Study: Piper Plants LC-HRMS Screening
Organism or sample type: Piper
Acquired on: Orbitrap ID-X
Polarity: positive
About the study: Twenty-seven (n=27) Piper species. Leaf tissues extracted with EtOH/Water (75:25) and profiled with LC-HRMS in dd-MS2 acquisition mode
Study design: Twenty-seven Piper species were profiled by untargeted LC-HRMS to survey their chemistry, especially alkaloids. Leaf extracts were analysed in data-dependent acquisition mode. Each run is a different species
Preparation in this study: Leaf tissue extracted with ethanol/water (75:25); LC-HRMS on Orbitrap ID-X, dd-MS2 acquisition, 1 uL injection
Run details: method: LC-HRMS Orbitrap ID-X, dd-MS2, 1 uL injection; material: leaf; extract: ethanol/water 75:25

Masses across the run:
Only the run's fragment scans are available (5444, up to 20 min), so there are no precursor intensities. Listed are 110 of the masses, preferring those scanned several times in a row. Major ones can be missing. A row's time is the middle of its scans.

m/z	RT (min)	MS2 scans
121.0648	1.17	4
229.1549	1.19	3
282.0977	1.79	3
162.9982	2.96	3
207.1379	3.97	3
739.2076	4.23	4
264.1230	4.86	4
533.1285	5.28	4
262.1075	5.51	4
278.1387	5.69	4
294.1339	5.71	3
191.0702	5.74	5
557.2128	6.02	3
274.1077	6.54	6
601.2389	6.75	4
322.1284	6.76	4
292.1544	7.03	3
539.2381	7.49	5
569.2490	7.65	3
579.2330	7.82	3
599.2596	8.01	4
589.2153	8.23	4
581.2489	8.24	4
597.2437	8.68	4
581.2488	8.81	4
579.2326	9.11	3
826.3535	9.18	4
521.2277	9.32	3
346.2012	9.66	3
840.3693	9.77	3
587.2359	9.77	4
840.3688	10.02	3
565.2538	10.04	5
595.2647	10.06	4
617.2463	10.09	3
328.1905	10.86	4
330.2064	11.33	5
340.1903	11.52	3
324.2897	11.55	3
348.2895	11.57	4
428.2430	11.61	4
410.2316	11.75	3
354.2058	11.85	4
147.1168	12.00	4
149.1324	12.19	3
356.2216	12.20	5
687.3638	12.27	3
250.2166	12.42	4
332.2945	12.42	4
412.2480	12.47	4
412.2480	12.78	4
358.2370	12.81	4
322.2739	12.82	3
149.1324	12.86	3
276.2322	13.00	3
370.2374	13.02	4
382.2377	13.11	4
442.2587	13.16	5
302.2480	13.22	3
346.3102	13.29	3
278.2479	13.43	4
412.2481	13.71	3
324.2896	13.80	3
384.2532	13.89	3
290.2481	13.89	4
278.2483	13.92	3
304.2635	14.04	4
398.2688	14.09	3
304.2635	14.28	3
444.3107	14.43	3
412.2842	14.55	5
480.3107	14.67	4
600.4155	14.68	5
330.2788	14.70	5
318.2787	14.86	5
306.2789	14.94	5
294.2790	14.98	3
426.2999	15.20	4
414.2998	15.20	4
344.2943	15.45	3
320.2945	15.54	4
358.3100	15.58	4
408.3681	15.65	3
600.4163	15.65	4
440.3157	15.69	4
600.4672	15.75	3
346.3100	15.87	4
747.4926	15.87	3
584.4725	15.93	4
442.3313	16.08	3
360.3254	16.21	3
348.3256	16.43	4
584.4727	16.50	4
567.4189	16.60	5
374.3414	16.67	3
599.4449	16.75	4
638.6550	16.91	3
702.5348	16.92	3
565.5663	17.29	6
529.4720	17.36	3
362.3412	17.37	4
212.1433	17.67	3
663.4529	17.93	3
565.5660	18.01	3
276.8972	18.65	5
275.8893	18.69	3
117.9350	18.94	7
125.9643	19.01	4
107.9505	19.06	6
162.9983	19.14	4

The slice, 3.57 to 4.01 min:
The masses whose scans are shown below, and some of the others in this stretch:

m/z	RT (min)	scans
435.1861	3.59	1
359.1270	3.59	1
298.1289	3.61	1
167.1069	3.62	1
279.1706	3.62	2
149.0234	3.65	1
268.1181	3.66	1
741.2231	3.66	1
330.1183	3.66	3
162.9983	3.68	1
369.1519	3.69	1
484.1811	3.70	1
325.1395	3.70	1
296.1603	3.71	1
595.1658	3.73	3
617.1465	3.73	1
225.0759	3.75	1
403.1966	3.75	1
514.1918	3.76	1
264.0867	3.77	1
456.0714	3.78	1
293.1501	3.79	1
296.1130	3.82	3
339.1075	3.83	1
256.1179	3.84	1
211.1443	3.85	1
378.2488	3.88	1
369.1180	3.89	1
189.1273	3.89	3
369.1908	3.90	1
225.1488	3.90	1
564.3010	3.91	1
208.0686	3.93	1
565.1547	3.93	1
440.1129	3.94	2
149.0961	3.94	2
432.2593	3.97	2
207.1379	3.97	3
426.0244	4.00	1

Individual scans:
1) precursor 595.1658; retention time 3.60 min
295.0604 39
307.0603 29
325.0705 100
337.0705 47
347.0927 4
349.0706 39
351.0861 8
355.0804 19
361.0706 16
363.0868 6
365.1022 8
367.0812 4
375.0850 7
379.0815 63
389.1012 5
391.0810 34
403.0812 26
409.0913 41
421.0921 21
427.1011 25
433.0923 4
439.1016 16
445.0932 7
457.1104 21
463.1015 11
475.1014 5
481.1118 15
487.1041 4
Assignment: Neutral formula C27H30O15 ([M+H]+); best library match Vicenin 2, SMILES O=c1cc(-c2ccc(O)cc2)oc2c(C3OC(CO)C(O)C(O)C3O)c(O)c(C3OC(CO)C(O)C(O)C3O)c(O)c12.

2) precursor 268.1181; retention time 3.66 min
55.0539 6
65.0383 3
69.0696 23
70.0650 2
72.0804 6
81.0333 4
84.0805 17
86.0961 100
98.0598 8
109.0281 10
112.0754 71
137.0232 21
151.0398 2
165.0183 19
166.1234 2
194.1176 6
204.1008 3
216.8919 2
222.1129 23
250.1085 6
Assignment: Ion C13H18NO5+, likely [M+H]+ of C13H17NO5; structure open.

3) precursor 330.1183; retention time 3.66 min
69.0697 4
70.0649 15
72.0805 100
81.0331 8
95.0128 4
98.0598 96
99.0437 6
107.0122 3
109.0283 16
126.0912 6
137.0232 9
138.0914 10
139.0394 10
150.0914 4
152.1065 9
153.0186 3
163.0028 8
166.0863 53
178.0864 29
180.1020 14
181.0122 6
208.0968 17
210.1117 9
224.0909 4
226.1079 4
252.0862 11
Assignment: Composition C14H20NO8+; not identified further.

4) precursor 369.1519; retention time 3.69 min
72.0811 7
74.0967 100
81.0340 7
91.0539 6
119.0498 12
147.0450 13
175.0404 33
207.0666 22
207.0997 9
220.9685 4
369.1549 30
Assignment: Small ions: 91.0539 C7H7+, 81.0340 C5H5O+, 74.0967 C4H12N+, 72.0811 C4H10N+.

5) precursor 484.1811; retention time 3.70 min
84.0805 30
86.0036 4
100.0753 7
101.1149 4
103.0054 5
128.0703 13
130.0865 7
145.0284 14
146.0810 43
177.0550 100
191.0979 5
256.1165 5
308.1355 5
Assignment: Ion C22H30NO11+, likely [M+H]+ of C22H29NO11; structure open.

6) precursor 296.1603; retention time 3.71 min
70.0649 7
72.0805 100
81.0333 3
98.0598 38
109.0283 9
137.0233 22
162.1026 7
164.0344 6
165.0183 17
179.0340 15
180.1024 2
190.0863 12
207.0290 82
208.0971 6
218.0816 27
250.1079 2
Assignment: Small ions: 162.1026 C9H12N3+, 109.0283 C6H5O2+, 98.0598 C5H8NO+, 72.0805 C4H10N+, 70.0649 C4H8N+.

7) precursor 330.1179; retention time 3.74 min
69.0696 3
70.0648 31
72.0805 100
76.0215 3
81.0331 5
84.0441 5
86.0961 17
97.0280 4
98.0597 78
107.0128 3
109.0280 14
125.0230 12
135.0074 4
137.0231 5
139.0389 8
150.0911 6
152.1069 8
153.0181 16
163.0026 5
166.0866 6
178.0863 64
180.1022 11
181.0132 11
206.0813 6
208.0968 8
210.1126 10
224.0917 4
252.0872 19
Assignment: Fragments: 178.0863 C10H12NO2+, 98.0597 C5H8NO+, 72.0805 C4H10N+, 70.0648 C4H8N+. Composition C14H20NO8+; not identified further.

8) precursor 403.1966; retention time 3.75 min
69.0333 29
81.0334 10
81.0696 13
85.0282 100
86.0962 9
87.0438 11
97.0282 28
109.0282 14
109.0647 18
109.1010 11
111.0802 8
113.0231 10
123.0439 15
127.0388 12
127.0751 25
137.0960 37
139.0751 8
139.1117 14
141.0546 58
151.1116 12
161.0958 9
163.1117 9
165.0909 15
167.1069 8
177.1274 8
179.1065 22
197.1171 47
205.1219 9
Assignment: Composition C19H31O9+; not identified further.

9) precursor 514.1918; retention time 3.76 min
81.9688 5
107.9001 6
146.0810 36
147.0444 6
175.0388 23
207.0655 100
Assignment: Composition C23H32NO12+; not identified further. Class: Cinnamic acids and derivatives.

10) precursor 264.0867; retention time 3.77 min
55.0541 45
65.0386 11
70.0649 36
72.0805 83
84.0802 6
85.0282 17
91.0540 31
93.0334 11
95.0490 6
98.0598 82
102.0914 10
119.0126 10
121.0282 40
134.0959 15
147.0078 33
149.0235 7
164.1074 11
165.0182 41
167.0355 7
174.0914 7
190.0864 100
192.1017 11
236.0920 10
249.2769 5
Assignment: Best ion formula, uncertain: C13H14NO5+.

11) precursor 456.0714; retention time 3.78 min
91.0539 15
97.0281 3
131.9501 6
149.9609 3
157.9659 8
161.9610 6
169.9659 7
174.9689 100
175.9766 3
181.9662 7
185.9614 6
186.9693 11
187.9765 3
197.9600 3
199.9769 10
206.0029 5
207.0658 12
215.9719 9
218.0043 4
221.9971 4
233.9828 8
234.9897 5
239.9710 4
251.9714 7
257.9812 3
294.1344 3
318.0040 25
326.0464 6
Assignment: Reads as inorganic or metal-containing ion.

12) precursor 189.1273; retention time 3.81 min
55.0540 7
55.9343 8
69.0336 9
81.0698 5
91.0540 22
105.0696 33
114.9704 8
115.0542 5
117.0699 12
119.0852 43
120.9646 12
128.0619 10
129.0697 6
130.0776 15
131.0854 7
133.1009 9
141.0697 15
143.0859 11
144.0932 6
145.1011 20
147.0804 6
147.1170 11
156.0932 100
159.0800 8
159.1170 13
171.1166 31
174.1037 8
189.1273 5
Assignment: Composition C13H17O+; not identified further.

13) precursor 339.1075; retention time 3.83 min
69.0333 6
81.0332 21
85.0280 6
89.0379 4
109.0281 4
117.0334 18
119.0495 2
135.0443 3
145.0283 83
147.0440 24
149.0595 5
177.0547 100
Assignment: Composition C16H19O8+; not identified further.

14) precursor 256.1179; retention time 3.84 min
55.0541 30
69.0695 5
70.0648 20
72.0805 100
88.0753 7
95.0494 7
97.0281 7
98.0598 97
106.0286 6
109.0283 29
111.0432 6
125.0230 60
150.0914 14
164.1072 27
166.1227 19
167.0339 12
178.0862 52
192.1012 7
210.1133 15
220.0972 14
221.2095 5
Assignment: Composition C12H18NO5+; not identified further.

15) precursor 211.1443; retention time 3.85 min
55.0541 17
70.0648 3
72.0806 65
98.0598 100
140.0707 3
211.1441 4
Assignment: Composition C11H19N2O2+; not identified further.

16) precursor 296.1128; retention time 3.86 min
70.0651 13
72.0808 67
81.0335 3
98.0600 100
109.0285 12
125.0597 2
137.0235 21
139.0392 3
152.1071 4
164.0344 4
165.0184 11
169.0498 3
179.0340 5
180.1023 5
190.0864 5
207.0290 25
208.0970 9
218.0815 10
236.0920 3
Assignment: Ion C14H18NO6+, likely [M+H]+ of C14H17NO6; structure open.

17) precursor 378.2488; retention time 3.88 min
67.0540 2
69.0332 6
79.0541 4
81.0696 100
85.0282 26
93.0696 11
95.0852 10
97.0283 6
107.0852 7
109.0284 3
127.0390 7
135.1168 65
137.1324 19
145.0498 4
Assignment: Ion C18H36NO7+, likely [M+NH4]+ of C18H32O7; structure open.

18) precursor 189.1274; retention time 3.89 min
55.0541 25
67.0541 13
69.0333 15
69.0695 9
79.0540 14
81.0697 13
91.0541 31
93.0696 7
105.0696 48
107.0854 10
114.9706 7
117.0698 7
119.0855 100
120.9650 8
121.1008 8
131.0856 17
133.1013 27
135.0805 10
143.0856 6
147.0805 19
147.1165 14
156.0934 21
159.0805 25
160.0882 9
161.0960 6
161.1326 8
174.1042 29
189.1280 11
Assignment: Composition C13H17O+; not identified further.

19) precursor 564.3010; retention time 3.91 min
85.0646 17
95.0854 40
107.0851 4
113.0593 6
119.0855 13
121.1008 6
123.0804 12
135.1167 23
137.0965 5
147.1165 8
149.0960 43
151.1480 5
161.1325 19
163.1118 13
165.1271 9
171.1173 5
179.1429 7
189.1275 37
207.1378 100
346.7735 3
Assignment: Ion C26H46NO12+, likely [M+NH4]+ of C26H42O12; structure open.

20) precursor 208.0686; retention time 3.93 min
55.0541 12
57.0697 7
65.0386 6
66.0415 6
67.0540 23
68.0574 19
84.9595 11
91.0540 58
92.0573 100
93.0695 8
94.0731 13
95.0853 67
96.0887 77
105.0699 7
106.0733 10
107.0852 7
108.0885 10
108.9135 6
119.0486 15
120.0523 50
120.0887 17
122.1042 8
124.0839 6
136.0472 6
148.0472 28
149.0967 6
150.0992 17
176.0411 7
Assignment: Mass differences fit C2H4O2 to 148.0472. Composition C11H11O4+; not identified further. What was isolated is the M+1 isotope of that ion.

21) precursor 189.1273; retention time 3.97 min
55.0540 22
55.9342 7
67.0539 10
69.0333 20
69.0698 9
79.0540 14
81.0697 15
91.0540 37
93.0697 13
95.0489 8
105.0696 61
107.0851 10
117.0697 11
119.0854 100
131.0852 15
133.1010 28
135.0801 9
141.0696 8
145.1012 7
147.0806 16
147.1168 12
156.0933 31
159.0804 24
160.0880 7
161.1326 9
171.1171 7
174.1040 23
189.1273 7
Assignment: Composition C13H17O+; not identified further.

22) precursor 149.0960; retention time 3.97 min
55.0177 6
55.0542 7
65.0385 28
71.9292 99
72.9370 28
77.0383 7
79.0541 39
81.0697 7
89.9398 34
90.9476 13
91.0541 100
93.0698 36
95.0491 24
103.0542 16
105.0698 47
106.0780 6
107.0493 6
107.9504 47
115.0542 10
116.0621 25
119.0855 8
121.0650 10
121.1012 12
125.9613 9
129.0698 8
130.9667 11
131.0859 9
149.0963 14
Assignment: Composition C10H13O+; not identified further.

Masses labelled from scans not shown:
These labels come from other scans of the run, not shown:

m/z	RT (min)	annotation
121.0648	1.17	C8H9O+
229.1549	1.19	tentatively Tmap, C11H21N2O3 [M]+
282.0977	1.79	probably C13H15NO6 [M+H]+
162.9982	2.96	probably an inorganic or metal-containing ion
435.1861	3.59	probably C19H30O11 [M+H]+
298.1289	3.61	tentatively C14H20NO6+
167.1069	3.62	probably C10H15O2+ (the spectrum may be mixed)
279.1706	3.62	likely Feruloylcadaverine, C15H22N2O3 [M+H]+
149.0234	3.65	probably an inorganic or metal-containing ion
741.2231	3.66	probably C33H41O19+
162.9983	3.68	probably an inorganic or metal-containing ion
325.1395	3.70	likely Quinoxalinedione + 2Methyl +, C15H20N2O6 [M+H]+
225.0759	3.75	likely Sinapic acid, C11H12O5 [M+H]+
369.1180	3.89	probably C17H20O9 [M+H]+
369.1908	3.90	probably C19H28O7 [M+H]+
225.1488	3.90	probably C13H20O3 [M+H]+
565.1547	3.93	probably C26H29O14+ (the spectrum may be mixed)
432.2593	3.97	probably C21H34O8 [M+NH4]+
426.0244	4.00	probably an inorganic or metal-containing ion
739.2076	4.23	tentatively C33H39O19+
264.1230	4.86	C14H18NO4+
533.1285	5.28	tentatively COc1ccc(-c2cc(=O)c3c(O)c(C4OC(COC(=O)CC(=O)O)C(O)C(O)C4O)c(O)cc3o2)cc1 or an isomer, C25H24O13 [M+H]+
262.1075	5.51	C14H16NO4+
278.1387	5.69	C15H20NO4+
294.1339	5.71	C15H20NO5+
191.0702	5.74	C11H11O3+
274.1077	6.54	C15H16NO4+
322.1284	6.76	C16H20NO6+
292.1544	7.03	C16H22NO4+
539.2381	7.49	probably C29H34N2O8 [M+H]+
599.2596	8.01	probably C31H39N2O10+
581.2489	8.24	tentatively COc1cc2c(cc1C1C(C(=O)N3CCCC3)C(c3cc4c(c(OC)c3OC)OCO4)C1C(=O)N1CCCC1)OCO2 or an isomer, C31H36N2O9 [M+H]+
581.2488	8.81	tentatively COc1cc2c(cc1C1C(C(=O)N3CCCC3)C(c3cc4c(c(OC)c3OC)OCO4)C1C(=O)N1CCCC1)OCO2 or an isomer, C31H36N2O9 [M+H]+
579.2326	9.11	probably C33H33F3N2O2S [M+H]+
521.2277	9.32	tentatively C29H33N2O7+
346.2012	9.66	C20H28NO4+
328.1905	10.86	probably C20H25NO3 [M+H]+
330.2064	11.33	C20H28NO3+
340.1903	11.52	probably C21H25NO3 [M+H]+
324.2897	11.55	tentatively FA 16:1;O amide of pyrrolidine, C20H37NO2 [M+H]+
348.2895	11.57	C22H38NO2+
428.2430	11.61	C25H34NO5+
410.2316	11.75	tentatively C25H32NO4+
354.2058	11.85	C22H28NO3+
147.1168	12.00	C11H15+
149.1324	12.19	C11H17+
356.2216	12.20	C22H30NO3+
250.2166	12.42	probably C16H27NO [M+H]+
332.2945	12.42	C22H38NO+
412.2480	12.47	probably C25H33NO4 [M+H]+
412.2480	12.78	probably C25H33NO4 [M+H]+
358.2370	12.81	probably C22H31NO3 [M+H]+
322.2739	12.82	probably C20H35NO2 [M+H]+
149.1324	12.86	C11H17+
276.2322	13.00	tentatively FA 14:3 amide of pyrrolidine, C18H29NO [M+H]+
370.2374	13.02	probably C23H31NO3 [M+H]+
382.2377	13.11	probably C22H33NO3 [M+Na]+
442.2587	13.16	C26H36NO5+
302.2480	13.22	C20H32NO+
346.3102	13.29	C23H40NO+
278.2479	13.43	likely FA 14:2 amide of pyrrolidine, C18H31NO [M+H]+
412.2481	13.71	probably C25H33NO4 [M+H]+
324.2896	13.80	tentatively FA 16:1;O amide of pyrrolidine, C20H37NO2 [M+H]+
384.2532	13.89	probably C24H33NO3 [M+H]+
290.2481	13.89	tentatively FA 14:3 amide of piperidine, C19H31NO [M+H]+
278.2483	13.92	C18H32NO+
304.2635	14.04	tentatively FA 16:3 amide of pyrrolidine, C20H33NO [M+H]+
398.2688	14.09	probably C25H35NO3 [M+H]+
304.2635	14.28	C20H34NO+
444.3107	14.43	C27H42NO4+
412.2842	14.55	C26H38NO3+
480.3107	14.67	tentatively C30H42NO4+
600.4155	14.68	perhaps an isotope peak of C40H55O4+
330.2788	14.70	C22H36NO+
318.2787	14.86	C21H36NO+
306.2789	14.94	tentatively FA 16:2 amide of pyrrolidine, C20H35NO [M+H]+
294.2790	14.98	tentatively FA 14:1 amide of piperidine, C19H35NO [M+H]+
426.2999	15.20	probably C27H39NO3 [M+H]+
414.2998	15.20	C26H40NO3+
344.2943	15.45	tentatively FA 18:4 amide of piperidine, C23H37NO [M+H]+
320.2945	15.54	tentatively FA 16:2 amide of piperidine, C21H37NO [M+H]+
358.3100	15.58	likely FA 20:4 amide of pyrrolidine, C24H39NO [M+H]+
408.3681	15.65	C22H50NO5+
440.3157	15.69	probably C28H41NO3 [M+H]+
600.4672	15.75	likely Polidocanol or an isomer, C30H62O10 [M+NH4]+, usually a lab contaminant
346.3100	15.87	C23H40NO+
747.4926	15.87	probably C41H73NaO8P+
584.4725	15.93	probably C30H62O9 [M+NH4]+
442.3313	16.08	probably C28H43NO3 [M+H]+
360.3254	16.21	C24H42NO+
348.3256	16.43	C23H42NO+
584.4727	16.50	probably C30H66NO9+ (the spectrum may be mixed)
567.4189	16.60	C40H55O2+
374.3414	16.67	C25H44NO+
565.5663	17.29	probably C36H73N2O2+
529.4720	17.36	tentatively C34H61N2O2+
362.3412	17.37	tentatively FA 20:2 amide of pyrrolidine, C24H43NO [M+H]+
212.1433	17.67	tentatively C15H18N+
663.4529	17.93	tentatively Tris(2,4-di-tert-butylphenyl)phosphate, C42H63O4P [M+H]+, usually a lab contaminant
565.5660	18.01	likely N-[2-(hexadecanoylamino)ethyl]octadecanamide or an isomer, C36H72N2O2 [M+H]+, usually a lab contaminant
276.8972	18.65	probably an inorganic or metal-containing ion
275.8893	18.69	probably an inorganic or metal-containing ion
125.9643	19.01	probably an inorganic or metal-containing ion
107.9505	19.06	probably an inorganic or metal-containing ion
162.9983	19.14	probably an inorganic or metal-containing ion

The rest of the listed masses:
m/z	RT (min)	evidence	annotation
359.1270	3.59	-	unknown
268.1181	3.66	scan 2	probably C13H17NO5 [M+H]+
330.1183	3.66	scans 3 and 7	C14H20NO8+
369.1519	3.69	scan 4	unknown
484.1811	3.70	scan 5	probably C22H29NO11 [M+H]+
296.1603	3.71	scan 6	unknown
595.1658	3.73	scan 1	putatively Vicenin 2, C27H30O15 [M+H]+
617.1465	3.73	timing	probably [M+Na]+ of the molecule that gives 595.1658 (putatively Vicenin 2)
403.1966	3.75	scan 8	C19H31O9+
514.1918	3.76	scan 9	C23H32NO12+
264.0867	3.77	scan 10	tentatively C13H14NO5+
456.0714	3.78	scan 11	probably an inorganic or metal-containing ion
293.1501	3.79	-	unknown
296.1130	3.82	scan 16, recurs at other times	probably C14H17NO6 [M+H]+ (perhaps background, or a peak's tail)
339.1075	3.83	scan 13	C16H19O8+
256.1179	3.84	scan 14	C12H18NO5+
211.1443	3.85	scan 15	C11H19N2O2+
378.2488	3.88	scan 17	probably C18H32O7 [M+NH4]+
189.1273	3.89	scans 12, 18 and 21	C13H17O+
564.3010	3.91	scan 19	probably C26H42O12 [M+NH4]+
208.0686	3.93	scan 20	perhaps an isotope peak of C11H11O4+
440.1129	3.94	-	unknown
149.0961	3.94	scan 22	C10H13O+
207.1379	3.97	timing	probably [M+H-H2O]+ of the molecule that gives 225.1488 (C13H20O3)
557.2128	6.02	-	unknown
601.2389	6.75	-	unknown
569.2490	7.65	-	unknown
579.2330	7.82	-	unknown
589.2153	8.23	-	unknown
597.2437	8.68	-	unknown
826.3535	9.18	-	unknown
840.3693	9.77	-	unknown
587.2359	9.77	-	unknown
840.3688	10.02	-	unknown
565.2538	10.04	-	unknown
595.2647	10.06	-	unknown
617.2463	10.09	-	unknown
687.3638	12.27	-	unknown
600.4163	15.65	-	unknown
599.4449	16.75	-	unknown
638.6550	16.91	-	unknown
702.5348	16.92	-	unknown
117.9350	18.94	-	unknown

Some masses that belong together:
- At 3.73 min, 2 masses probably come from one molecule, putatively Vicenin 2 (C27H30O15): 595.1658 [M+H]+ and 617.1465 [M+Na]+.
- At 3.90 min, 2 masses probably come from one molecule, C13H20O3: 225.1488 [M+H]+ and 207.1379 [M+H-H2O]+.